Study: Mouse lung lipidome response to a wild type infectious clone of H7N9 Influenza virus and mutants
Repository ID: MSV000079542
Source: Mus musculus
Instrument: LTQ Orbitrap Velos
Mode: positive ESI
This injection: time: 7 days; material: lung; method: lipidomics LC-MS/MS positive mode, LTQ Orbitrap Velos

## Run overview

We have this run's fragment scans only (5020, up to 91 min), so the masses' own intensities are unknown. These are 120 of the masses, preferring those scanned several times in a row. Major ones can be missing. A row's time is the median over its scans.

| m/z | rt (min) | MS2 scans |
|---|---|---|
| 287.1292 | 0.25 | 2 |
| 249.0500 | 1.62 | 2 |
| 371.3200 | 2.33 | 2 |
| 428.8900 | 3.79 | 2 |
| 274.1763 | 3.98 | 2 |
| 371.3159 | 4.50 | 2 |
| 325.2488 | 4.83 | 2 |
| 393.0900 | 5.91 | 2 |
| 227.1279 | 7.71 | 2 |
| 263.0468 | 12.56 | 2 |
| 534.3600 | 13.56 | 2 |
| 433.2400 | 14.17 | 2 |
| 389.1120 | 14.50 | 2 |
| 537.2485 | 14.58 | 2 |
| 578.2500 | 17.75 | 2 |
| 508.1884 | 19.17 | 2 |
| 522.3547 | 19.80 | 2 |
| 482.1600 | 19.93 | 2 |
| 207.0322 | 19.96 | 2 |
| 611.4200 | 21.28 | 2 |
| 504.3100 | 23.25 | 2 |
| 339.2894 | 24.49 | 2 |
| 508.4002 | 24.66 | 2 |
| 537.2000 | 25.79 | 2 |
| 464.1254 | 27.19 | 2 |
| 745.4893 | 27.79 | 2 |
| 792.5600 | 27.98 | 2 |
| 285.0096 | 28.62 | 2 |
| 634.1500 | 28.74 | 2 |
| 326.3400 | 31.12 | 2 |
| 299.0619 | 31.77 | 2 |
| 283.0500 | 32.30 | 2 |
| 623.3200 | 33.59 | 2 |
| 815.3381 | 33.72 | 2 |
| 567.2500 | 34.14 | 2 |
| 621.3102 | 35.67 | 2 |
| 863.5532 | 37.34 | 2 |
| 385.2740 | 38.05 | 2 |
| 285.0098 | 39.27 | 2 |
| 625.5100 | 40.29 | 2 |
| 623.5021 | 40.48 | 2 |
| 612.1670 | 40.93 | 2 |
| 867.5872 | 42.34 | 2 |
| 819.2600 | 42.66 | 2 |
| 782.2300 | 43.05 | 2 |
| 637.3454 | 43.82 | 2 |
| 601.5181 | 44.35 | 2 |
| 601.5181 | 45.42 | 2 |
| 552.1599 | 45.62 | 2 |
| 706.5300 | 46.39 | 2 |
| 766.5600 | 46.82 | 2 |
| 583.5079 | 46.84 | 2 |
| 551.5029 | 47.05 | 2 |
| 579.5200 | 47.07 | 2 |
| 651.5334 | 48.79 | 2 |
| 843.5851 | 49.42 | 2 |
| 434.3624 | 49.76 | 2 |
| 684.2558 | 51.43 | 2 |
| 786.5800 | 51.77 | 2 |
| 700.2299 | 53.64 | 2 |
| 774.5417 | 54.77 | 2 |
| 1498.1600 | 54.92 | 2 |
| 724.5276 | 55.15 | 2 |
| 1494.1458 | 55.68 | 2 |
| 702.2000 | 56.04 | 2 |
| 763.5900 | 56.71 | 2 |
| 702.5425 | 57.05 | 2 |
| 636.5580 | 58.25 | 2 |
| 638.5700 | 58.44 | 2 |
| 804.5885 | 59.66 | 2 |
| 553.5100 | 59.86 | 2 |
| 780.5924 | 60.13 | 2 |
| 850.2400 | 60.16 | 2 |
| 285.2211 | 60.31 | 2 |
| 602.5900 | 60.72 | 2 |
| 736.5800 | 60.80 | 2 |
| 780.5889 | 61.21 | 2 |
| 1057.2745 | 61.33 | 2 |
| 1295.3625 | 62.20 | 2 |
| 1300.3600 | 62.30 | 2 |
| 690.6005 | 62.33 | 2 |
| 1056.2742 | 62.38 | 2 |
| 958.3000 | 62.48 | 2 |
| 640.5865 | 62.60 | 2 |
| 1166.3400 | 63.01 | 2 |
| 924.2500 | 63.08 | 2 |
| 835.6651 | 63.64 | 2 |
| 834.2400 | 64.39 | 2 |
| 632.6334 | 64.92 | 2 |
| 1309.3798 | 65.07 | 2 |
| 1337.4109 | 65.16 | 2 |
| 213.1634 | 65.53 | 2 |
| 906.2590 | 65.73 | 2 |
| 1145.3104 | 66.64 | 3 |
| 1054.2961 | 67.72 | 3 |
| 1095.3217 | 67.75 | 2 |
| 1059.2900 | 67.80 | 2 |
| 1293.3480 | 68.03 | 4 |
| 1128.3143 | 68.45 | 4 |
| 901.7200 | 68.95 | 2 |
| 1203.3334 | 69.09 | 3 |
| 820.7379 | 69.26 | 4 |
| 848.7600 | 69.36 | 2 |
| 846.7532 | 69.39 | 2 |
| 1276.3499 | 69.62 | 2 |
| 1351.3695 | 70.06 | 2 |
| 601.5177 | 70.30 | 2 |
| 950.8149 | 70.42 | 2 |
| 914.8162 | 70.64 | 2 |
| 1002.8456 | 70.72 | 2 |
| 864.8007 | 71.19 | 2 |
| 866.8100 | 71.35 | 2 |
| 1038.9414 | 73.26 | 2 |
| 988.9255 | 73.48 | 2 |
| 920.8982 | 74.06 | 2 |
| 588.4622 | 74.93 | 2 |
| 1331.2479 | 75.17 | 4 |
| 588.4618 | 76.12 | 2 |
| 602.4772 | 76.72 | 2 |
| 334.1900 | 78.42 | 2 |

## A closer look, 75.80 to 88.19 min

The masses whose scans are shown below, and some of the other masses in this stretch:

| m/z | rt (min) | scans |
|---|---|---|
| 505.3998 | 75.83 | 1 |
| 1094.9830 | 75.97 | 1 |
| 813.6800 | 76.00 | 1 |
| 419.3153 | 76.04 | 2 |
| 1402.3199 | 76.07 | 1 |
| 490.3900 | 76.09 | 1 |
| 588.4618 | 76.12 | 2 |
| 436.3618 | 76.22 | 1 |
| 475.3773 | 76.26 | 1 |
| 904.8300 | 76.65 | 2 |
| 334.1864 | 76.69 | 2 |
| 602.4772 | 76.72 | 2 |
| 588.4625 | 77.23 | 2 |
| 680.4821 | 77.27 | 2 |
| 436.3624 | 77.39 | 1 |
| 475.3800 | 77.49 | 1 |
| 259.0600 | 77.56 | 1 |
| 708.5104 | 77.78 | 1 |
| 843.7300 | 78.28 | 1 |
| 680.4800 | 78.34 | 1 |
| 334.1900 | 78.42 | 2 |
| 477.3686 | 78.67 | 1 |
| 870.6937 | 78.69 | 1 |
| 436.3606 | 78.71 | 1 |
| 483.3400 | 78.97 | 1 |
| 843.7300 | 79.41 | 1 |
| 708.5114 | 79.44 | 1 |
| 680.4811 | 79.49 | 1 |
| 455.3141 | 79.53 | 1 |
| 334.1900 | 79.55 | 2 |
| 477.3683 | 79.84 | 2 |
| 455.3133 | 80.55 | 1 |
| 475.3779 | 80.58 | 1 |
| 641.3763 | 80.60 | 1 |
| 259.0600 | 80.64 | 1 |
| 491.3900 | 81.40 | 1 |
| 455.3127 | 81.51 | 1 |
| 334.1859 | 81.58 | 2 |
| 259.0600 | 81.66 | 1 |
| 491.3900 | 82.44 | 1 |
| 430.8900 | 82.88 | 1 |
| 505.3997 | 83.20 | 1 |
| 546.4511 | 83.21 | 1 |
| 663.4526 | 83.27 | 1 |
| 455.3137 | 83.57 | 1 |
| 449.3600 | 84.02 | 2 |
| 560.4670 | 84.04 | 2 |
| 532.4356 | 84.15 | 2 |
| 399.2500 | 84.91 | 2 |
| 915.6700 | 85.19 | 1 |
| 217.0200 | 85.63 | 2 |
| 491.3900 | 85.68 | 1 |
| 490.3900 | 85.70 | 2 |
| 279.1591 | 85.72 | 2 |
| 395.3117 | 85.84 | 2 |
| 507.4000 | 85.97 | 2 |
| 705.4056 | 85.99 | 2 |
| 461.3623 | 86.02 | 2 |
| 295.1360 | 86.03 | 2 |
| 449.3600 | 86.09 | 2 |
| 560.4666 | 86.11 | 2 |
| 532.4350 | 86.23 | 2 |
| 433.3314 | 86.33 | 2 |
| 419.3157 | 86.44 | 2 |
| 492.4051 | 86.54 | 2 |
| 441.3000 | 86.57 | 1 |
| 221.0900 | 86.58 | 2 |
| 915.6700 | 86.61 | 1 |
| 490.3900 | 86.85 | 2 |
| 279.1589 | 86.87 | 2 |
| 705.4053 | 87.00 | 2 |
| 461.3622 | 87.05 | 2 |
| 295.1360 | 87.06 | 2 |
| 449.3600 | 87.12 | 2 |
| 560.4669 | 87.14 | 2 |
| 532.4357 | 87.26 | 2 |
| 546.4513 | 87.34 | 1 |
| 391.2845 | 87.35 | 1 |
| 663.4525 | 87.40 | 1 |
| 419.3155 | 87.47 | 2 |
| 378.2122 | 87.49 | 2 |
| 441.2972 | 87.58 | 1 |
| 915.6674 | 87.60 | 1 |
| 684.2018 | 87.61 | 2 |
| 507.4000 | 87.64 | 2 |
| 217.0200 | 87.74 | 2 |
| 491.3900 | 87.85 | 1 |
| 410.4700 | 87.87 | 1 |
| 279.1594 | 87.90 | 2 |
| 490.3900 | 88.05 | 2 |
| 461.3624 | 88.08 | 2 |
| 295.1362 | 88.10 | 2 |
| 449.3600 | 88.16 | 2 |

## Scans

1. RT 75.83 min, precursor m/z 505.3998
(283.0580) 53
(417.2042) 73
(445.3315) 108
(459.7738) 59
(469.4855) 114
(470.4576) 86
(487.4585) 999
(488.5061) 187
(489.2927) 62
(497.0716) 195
Tentative composition C30H53N2O4+. This scan alone may not settle the call. Some main peaks are unassigned, so the spectrum may be mixed.

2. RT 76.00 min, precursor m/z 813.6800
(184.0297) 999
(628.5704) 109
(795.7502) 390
Tentative composition C47H94N2O6P+. This scan alone may not settle the call.

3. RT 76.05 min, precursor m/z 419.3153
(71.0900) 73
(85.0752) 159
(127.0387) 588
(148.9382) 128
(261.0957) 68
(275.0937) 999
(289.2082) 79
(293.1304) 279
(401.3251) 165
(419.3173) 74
Tentative composition C26H43O4+. Some main peaks are unassigned, so the spectrum may be mixed.

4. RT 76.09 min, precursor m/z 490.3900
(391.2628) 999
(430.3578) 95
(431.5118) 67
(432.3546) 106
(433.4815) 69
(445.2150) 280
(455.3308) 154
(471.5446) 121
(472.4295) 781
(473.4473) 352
Tentative composition C30H52NO4+. This scan alone may not settle the call. Some main peaks are unassigned, so the spectrum may be mixed.

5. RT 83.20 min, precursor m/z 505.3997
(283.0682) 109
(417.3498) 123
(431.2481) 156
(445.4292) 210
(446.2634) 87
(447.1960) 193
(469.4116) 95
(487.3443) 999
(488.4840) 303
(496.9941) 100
Tentative composition C30H53N2O4+. This scan alone may not settle the call. Some main peaks are unassigned, so the spectrum may be mixed.

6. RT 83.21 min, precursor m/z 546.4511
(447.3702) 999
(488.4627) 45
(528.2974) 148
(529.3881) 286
Tentative composition C34H60NO4+.
Peaks: 447.3702 C28H49NO3+•

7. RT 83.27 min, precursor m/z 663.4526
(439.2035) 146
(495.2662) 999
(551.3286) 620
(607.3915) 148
[M+H]+ of C42H63O4P, probably Tris(2,4-di-tert-butylphenyl)phosphate, CC(C)(C)c1ccc(OP(=O)(Oc2ccc(C(C)(C)C)cc2C(C)(C)C)Oc2ccc(C(C)(C)C)cc2C(C)(C)C)c(C(C)(C)C)c1. Likely class: Organic phosphoric acids and derivatives.
Chance of each structure for C42H63O4P [M+H]+: Tris(2,4-di-tert-butylphenyl)phosphate, CC(C)(C)c1ccc(OP(=O)(Oc2ccc(C(C)(C)C)cc2C(C)(C)C)Oc2ccc(C(C)(C)C)cc2C(C)(C)C)c(C(C)(C)C)c1: 0.80; tris(3,5-ditert-butylphenyl) phosphate, CC(C)(C)c1cc(OP(=O)(Oc2cc(C(C)(C)C)cc(C(C)(C)C)c2)Oc2cc(C(C)(C)C)cc(C(C)(C)C)c2)cc(C(C)(C)C)c1: 0.04; other: 0.16
Peaks: 439.2035 C26H32O4P+; 495.2662 C30H40O4P+; 551.3286 C34H48O4P+; 607.3915 C38H56O4P+

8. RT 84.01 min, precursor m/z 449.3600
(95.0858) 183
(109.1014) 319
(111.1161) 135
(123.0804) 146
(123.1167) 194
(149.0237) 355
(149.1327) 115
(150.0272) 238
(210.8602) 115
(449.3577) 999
By mass alone: 149.1327 C11H17+, 123.1167 C9H15+, 123.0804 C8H11O+, 109.1014 C8H13+, 95.0858 C7H11+.

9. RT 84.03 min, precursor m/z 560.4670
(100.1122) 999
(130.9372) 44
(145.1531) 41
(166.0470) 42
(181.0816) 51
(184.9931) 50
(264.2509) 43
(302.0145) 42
Tentative composition C35H62NO4+. This scan alone may not settle the call.
Peaks: 100.1122 C6H14N+

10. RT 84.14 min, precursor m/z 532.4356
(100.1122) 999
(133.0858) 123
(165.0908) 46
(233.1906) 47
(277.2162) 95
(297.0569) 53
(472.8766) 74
Tentative composition C33H58NO4+. This scan alone may not settle the call.
Peaks: 100.1122 C6H14N+; 165.0908 C10H13O2+; 233.1906 C16H25O+; 277.2162 C18H29O2+

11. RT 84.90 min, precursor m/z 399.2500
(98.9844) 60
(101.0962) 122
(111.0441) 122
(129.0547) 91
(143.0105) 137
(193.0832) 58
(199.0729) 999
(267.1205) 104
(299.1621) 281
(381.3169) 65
Likely Tri(butoxyethyl)phosphate, CCCCOCCOP(=O)(OCCOCCCC)OCCOCCCC or a close isomer (C18H39O7P, [M+H]+). Likely class: Organic phosphoric acids and derivatives.
Chance of each structure for C18H39O7P [M+H]+: Tri(butoxyethyl)phosphate, CCCCOCCOP(=O)(OCCOCCCC)OCCOCCCC: 0.44; other: 0.56
Peaks: 98.9844 H4O4P+; 101.0962 C6H13O+; 111.0441 C6H7O2+; 129.0547 C6H9O3+; 143.0105 C2H8O5P+; 199.0729 C6H16O5P+; 299.1621 C12H28O6P+

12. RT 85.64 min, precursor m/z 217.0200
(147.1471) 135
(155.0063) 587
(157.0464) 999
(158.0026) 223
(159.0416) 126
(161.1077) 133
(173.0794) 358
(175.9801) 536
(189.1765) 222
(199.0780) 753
No annotation.

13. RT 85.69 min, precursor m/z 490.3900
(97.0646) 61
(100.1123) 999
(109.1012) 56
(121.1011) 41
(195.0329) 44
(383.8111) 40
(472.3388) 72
Tentative composition C30H52NO4+. This scan alone may not settle the call.
Peaks: 97.0646 C6H9O+; 100.1123 C6H14N+; 109.1012 C8H13+; 121.1011 C9H13+

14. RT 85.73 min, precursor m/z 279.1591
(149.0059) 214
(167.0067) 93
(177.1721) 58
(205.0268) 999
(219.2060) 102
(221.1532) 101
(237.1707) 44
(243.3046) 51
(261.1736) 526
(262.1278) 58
Composition C16H23O4+; not identified further. This scan alone may not settle the call. Some main peaks are unassigned, so the spectrum may be mixed.

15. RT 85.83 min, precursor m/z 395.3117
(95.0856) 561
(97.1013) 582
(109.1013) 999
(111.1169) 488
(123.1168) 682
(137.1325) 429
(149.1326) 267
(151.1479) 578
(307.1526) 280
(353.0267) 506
By mass alone: 151.1479 C11H19+, 149.1326 C11H17+, 137.1325 C10H17+, 123.1168 C9H15+, 111.1169 C8H15+, 109.1013 C8H13+, 97.1013 C7H13+, 95.0856 C7H11+. Ranked ion formulas (unconfirmed): C19H43N2O6+, score 0.10.

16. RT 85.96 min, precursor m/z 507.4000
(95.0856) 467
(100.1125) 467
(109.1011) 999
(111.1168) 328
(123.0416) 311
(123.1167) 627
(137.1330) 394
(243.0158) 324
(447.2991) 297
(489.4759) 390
By mass alone: 137.1330 C10H17+, 123.1167 C9H15+, 111.1168 C8H15+, 109.1011 C8H13+, 100.1125 C6H14N+, 95.0856 C7H11+.

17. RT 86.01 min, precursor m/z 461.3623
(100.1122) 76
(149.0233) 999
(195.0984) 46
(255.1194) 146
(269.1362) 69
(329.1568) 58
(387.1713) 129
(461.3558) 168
Likely formula C29H48O4 ([M+H]+, ion C29H49O4+). Likely class: Benzene and substituted derivatives. This scan alone may not settle the call.
Chance of each structure for C29H48O4 [M+H]+: 1-O-decyl 2-O-undecyl benzene-1,2-dicarboxylate, CCCCCCCCCCCOC(=O)c1ccccc1C(=O)OCCCCCCCCCC: 0.13; 2-henicosoxycarbonylbenzoic acid, CCCCCCCCCCCCCCCCCCCCCOC(=O)c1ccccc1C(=O)O: 0.08; other: 0.79
Peaks: 149.0233 C8H5O3+

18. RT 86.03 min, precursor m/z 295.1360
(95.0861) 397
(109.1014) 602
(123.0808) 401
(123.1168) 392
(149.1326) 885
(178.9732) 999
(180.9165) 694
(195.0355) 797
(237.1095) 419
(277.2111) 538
By mass alone: 149.1326 C11H17+, 123.1168 C9H15+, 123.0808 C8H11O+, 109.1014 C8H13+, 95.0861 C7H11+.

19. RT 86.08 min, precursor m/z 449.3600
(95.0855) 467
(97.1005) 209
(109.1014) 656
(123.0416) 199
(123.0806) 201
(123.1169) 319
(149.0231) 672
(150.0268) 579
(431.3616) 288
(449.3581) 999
Tentative composition C26H50NaO4+.

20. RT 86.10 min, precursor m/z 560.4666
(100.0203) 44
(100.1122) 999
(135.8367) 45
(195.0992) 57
Tentative composition C35H62NO4+.
Peaks: 100.1122 C6H14N+

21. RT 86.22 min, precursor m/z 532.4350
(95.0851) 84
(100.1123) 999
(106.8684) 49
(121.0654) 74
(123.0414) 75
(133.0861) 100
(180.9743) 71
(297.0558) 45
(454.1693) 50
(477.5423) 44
Ranked ion formulas (unconfirmed): C33H58NO4+, score 0.72. Under C33H58NO4+: assigned ions: 121.0654 C8H9O+, 100.1123 C6H14N+, 95.0851 C7H11+.

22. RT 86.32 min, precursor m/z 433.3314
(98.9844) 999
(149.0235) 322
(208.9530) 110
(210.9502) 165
Tentative composition C27H45O4+. This ion alone may not settle the call. Some main peaks are unassigned, so the spectrum may be mixed.

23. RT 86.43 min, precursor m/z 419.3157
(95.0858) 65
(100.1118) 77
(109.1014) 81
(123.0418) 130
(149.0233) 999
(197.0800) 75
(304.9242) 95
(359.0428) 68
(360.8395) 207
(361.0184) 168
Tentatively Diisononyl phthalate, CC(C)CCCCCCOC(=O)c1ccccc1C(=O)OCCCCCCC(C)C or a related isomer (C26H42O4, [M+H]+).
Chance of each structure for C26H42O4 [M+H]+: Diisononyl phthalate, CC(C)CCCCCCOC(=O)c1ccccc1C(=O)OCCCCCCC(C)C: 0.49; other: 0.51
Peaks: 95.0858 C7H11+; 109.1014 C8H13+; 149.0233 C8H5O3+

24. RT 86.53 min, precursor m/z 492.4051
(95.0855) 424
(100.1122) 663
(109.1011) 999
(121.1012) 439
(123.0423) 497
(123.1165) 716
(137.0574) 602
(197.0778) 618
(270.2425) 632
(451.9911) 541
Tentative composition C30H54NO4+.

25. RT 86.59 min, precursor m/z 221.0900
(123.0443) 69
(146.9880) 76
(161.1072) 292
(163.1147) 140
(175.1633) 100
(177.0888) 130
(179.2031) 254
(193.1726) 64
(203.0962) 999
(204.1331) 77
By mass alone: 161.1072 C10H13N2+, 123.0443 C7H7O2+.

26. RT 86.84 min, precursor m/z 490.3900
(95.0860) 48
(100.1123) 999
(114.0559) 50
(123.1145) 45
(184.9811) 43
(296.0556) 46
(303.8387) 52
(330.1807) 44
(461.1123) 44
Tentative composition C30H52NO4+. This scan alone may not settle the call.
Peaks: 95.0860 C7H11+; 100.1123 C6H14N+; 114.0559 C5H8NO2+

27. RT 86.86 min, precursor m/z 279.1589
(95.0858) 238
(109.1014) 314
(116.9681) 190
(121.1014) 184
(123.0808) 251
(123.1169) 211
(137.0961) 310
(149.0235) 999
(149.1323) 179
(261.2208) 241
Likely formula C16H22O4 ([M+H]+, ion C16H23O4+).
Chance of each structure for C16H22O4 [M+H]+: Dibutyl phthalate, CCCCOC(=O)c1ccccc1C(=O)OCCCC: 0.12; other: 0.88
Peaks: 95.0858 C7H11+; 109.1014 C8H13+; 121.1014 C9H13+; 123.0808 C8H11O+; 123.1169 C9H15+; 137.0961 C9H13O+; 149.0235 C8H5O3+; 149.1323 C11H17+

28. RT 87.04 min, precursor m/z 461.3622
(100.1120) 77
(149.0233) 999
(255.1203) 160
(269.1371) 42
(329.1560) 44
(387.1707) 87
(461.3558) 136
Likely formula C29H48O4 ([M+H]+, ion C29H49O4+). Likely class: Benzene and substituted derivatives. This scan alone may not settle the call.
Chance of each structure for C29H48O4 [M+H]+: 1-O-decyl 2-O-undecyl benzene-1,2-dicarboxylate, CCCCCCCCCCCOC(=O)c1ccccc1C(=O)OCCCCCCCCCC: 0.15; 2-henicosoxycarbonylbenzoic acid, CCCCCCCCCCCCCCCCCCCCCOC(=O)c1ccccc1C(=O)O: 0.05; other: 0.80
Peaks: 149.0233 C8H5O3+

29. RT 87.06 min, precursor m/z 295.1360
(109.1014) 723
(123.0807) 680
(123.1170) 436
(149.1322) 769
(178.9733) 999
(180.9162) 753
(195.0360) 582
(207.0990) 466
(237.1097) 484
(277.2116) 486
By mass alone: 149.1322 C11H17+, 123.1170 C9H15+, 123.0807 C8H11O+, 109.1014 C8H13+.

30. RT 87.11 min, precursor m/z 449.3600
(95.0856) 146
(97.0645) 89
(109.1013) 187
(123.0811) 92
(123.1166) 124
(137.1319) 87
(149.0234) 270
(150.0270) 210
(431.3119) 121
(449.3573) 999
By mass alone: 137.1319 C10H17+, 123.1166 C9H15+, 123.0811 C8H11O+, 109.1013 C8H13+, 95.0856 C7H11+.

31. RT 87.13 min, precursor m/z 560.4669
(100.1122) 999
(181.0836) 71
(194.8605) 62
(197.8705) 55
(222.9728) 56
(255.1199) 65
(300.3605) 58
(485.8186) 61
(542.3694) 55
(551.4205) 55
Tentative composition C35H62NO4+.
Peaks: 100.1122 C6H14N+

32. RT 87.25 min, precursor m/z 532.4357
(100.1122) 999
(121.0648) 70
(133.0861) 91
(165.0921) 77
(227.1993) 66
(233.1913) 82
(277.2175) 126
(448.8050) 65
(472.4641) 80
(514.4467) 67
Ranked ion formulas (unconfirmed): C33H58NO4+, score 0.74. Under C33H58NO4+: assigned product ions: 277.2175 C18H29O2+, 233.1913 C16H25O+, 165.0921 C10H13O2+, 121.0648 C8H9O+, 100.1122 C6H14N+.

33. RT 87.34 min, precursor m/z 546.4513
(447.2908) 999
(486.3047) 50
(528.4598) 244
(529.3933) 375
Tentative composition C34H60NO4+. This scan alone may not settle the call. Some main peaks are unassigned, so the spectrum may be mixed.

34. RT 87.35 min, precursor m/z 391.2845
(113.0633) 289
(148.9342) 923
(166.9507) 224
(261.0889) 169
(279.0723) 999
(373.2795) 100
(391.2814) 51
Tentative composition C24H39O4+. This ion alone may not settle the call. Some main peaks are unassigned, so the spectrum may be mixed.

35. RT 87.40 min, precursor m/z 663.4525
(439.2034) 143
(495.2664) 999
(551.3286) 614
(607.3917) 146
[M+H]+ of C42H63O4P, probably Tris(2,4-di-tert-butylphenyl)phosphate, CC(C)(C)c1ccc(OP(=O)(Oc2ccc(C(C)(C)C)cc2C(C)(C)C)Oc2ccc(C(C)(C)C)cc2C(C)(C)C)c(C(C)(C)C)c1. Likely class: Organic phosphoric acids and derivatives.
Chance of each structure for C42H63O4P [M+H]+: Tris(2,4-di-tert-butylphenyl)phosphate, CC(C)(C)c1ccc(OP(=O)(Oc2ccc(C(C)(C)C)cc2C(C)(C)C)Oc2ccc(C(C)(C)C)cc2C(C)(C)C)c(C(C)(C)C)c1: 0.80; tris(3,5-ditert-butylphenyl) phosphate, CC(C)(C)c1cc(OP(=O)(Oc2cc(C(C)(C)C)cc(C(C)(C)C)c2)Oc2cc(C(C)(C)C)cc(C(C)(C)C)c2)cc(C(C)(C)C)c1: 0.04; other: 0.16
Peaks: 439.2034 C26H32O4P+; 495.2664 C30H40O4P+; 551.3286 C34H48O4P+; 607.3917 C38H56O4P+

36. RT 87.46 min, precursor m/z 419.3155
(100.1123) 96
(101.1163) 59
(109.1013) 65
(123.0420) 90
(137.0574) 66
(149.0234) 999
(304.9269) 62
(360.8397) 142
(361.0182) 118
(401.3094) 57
Tentatively Diisononyl phthalate, CC(C)CCCCCCOC(=O)c1ccccc1C(=O)OCCCCCCC(C)C or a related isomer (C26H42O4, [M+H]+).
Chance of each structure for C26H42O4 [M+H]+: Diisononyl phthalate, CC(C)CCCCCCOC(=O)c1ccccc1C(=O)OCCCCCCC(C)C: 0.49; other: 0.51
Peaks: 109.1013 C8H13+; 149.0234 C8H5O3+

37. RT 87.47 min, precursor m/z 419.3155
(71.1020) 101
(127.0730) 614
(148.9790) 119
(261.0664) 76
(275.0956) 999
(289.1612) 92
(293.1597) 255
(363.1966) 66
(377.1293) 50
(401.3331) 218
Composition C26H43O4+; not identified further. This scan alone may not settle the call. Some main peaks are unassigned, so the spectrum may be mixed.

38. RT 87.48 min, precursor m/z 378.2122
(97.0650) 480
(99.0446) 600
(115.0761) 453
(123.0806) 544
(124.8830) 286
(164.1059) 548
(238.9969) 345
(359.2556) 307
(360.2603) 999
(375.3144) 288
Tentative composition C17H32NO8+. The call may need more than this one scan.

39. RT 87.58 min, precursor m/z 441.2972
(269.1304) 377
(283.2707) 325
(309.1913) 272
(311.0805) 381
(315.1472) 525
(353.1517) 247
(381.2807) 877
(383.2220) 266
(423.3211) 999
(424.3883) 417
Composition C26H42NaO4+; not identified further. This ion alone may not settle the call.

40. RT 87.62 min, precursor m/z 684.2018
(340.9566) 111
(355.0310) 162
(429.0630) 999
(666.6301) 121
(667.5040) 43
Reads as siloxane background ion. This scan alone may not settle the call.

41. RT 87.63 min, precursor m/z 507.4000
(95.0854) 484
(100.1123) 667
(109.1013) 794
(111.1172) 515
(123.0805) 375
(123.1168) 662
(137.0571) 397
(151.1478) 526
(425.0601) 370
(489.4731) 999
By mass alone: 151.1478 C11H19+, 123.1168 C9H15+, 123.0805 C8H11O+, 111.1172 C8H15+, 109.1013 C8H13+, 100.1123 C6H14N+, 95.0854 C7H11+.

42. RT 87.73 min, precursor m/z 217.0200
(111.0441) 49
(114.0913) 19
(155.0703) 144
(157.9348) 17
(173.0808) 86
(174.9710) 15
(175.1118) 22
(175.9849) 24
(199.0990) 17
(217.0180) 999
Unknown.

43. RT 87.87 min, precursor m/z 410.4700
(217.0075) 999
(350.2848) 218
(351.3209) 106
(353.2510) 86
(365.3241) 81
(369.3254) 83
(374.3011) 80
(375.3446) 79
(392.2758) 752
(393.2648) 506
Tentative composition C28H60N+. This scan alone may not settle the call. Some main peaks are unassigned, so the spectrum may be mixed.

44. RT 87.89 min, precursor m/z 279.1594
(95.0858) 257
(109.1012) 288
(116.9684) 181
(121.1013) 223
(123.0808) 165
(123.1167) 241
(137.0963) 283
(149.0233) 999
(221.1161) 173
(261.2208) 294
Tentatively Dibutyl phthalate, CCCCOC(=O)c1ccccc1C(=O)OCCCC or a related isomer (C16H22O4, [M+H]+). Likely class: Benzene and substituted derivatives.
Chance of each structure for C16H22O4 [M+H]+: Dibutyl phthalate, CCCCOC(=O)c1ccccc1C(=O)OCCCC: 0.11; Octyl hydrogen phthalate, CCCCCCCCOC(=O)c1ccccc1C(=O)O: 0.03; other: 0.86
Peaks: 95.0858 C7H11+; 109.1012 C8H13+; 121.1013 C9H13+; 123.0808 C8H11O+; 123.1167 C9H15+; 137.0963 C9H13O+; 149.0233 C8H5O3+

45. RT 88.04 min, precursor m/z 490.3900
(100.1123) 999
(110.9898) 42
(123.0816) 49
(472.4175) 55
Tentative composition C30H52NO4+. This scan alone may not settle the call.
Chance of each structure for C30H48O4 [M+NH4]+: Hederagenin, CC1(C)CCC2(C(=O)O)CCC3(C)C(=CCC4C5(C)CCC(O)C(C)(CO)C5CCC43C)C2C1: 0.08; Maslinic acid, CC1(C)CCC2(C(=O)O)CCC3(C)C(=CCC4C5(C)CC(O)C(O)C(C)(C)C5CCC43C)C2C1: 0.05; Corosolic acid, CC1CCC2(C(=O)O)CCC3(C)C(=CCC4C5(C)CC(O)C(O)C(C)(C)C5CCC43C)C2C1C: 0.04; other: 0.83
Peaks: 100.1123 C6H14N+

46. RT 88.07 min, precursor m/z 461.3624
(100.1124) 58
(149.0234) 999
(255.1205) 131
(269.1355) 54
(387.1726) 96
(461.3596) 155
Likely formula C29H48O4 ([M+H]+, ion C29H49O4+). Likely class: Benzene and substituted derivatives. This scan alone may not settle the call.
Chance of each structure for C29H48O4 [M+H]+: 1-O-decyl 2-O-undecyl benzene-1,2-dicarboxylate, CCCCCCCCCCCOC(=O)c1ccccc1C(=O)OCCCCCCCCCC: 0.15; 2-henicosoxycarbonylbenzoic acid, CCCCCCCCCCCCCCCCCCCCCOC(=O)c1ccccc1C(=O)O: 0.05; other: 0.80
Peaks: 149.0234 C8H5O3+; 461.3596 precursor

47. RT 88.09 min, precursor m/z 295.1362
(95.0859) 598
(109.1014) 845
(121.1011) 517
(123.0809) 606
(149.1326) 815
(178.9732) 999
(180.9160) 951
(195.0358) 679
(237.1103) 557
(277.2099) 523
By mass alone: 149.1326 C11H17+, 123.0809 C8H11O+, 121.1011 C9H13+, 109.1014 C8H13+, 95.0859 C7H11+.

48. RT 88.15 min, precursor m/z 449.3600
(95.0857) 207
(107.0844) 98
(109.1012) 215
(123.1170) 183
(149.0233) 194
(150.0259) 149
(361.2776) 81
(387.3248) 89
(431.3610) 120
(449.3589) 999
By mass alone: 123.1170 C9H15+, 109.1012 C8H13+, 95.0857 C7H11+.

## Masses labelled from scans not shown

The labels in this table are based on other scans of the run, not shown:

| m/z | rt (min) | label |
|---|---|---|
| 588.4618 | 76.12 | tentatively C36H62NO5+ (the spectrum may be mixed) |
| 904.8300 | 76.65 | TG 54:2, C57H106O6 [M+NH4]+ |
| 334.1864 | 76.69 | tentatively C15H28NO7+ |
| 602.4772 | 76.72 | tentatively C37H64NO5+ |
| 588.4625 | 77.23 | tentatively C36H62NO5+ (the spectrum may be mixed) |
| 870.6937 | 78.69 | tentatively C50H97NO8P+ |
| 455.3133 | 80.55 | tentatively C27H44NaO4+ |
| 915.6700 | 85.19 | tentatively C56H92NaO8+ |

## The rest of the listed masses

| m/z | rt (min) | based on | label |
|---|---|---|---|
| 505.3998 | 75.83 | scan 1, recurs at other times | tentatively C30H53N2O4+ (the spectrum may be mixed) (perhaps background, or a peak's tail) |
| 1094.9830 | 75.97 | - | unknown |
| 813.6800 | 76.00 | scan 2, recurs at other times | tentatively C47H94N2O6P+ (perhaps background, or a peak's tail) |
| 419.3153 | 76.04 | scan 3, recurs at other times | tentatively C26H43O4+ (the spectrum may be mixed) (perhaps background, or a peak's tail) |
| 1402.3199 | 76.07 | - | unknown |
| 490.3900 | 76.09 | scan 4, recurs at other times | tentatively C30H52NO4+ (the spectrum may be mixed) (perhaps background, or a peak's tail) |
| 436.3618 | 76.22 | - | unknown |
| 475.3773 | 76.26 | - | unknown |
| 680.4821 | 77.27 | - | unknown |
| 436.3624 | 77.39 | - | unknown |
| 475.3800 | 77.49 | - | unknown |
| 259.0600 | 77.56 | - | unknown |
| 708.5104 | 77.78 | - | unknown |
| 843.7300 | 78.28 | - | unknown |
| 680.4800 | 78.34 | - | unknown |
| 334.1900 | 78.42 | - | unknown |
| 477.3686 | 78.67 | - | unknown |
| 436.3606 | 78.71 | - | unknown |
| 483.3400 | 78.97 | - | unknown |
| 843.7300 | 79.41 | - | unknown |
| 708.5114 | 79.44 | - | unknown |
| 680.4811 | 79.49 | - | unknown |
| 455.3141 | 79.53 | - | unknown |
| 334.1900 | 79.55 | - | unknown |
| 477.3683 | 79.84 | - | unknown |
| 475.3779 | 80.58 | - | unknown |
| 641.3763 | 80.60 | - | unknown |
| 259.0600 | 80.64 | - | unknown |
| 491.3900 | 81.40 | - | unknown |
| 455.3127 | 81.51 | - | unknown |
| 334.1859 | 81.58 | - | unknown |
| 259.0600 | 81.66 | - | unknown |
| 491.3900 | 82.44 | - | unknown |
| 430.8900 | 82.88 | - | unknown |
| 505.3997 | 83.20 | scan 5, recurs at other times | tentatively C30H53N2O4+ (the spectrum may be mixed) (perhaps background, or a peak's tail) |
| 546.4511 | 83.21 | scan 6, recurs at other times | tentatively C34H60NO4+ (perhaps background, or a peak's tail) |
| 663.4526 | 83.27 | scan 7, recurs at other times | likely Tris(2,4-di-tert-butylphenyl)phosphate, C42H63O4P [M+H]+, usually a lab contaminant (perhaps background, or a peak's tail) |
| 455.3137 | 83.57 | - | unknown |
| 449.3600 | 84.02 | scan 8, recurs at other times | unknown (perhaps background, or a peak's tail) |
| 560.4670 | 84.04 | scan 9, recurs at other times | tentatively C35H62NO4+ (perhaps background, or a peak's tail) |
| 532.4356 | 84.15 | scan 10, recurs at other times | tentatively C33H58NO4+ (perhaps background, or a peak's tail) |
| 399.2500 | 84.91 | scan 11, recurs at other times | likely Tri(butoxyethyl)phosphate or an isomer, C18H39O7P [M+H]+, usually a lab contaminant (perhaps background, or a peak's tail) |
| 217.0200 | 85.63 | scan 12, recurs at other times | unknown (perhaps background, or a peak's tail) |
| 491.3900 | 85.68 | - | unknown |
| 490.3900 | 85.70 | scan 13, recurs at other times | tentatively C30H52NO4+ (perhaps background, or a peak's tail) |
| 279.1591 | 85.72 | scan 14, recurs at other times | probably C16H23O4+ (the spectrum may be mixed) (perhaps background, or a peak's tail) |
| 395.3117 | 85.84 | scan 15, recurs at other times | unknown (perhaps background, or a peak's tail) |
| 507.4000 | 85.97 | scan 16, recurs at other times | unknown (perhaps background, or a peak's tail) |
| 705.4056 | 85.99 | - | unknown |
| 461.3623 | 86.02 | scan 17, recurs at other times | probably C29H48O4 [M+H]+ (perhaps background, or a peak's tail) |
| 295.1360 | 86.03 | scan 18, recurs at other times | unknown (perhaps background, or a peak's tail) |
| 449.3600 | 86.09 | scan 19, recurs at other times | tentatively C26H50NaO4+ (perhaps background, or a peak's tail) |
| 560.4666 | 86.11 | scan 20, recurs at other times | tentatively C35H62NO4+ (perhaps background, or a peak's tail) |
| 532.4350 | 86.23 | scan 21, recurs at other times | unknown (perhaps background, or a peak's tail) |
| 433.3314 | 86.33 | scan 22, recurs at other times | tentatively C27H45O4+ (the spectrum may be mixed) (perhaps background, or a peak's tail) |
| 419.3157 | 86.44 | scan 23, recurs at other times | tentatively Diisononyl phthalate or an isomer, C26H42O4 [M+H]+, usually a lab contaminant (perhaps background, or a peak's tail) |
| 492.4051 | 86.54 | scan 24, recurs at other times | tentatively C30H54NO4+ (perhaps background, or a peak's tail) |
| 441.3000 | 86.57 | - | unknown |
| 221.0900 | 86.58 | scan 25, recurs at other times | unknown (perhaps background, or a peak's tail) |
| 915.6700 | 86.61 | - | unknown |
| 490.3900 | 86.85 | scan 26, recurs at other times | tentatively C30H52NO4+ (perhaps background, or a peak's tail) |
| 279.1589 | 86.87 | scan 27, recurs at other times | probably C16H22O4 [M+H]+ (perhaps background, or a peak's tail) |
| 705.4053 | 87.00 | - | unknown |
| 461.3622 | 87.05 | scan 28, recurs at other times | probably C29H48O4 [M+H]+ (perhaps background, or a peak's tail) |
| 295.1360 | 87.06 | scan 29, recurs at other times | unknown (perhaps background, or a peak's tail) |
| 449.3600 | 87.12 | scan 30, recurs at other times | unknown (perhaps background, or a peak's tail) |
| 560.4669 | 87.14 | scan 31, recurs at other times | tentatively C35H62NO4+ (perhaps background, or a peak's tail) |
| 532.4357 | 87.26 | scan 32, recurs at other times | unknown (perhaps background, or a peak's tail) |
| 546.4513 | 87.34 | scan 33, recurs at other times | tentatively C34H60NO4+ (the spectrum may be mixed) (perhaps background, or a peak's tail) |
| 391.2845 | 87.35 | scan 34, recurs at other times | tentatively C24H39O4+ (the spectrum may be mixed) (perhaps background, or a peak's tail) |
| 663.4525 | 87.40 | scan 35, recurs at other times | likely Tris(2,4-di-tert-butylphenyl)phosphate, C42H63O4P [M+H]+, usually a lab contaminant (perhaps background, or a peak's tail) |
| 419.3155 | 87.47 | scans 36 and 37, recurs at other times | tentatively Diisononyl phthalate or an isomer, C26H42O4 [M+H]+, usually a lab contaminant (perhaps background, or a peak's tail) |
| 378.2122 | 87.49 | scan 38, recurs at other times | tentatively C17H32NO8+ (perhaps background, or a peak's tail) |
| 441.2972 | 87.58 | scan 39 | probably C26H42NaO4+ |
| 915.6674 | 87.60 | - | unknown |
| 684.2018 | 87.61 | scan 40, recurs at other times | probably a siloxane background ion (perhaps background, or a peak's tail) |
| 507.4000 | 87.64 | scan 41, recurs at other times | unknown (perhaps background, or a peak's tail) |
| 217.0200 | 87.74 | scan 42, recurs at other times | unknown (perhaps background, or a peak's tail) |
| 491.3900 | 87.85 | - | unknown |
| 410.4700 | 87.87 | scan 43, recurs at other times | tentatively C28H60N+ (the spectrum may be mixed) (perhaps background, or a peak's tail) |
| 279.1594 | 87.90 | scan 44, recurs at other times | tentatively Dibutyl phthalate or an isomer, C16H22O4 [M+H]+, usually a lab contaminant (perhaps background, or a peak's tail) |
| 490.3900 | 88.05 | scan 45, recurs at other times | tentatively C30H52NO4+ (perhaps background, or a peak's tail) |
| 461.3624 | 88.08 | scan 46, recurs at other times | probably C29H48O4 [M+H]+ (perhaps background, or a peak's tail) |
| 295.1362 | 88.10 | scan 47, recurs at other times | unknown (perhaps background, or a peak's tail) |
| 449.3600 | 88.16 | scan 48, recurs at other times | unknown (perhaps background, or a peak's tail) |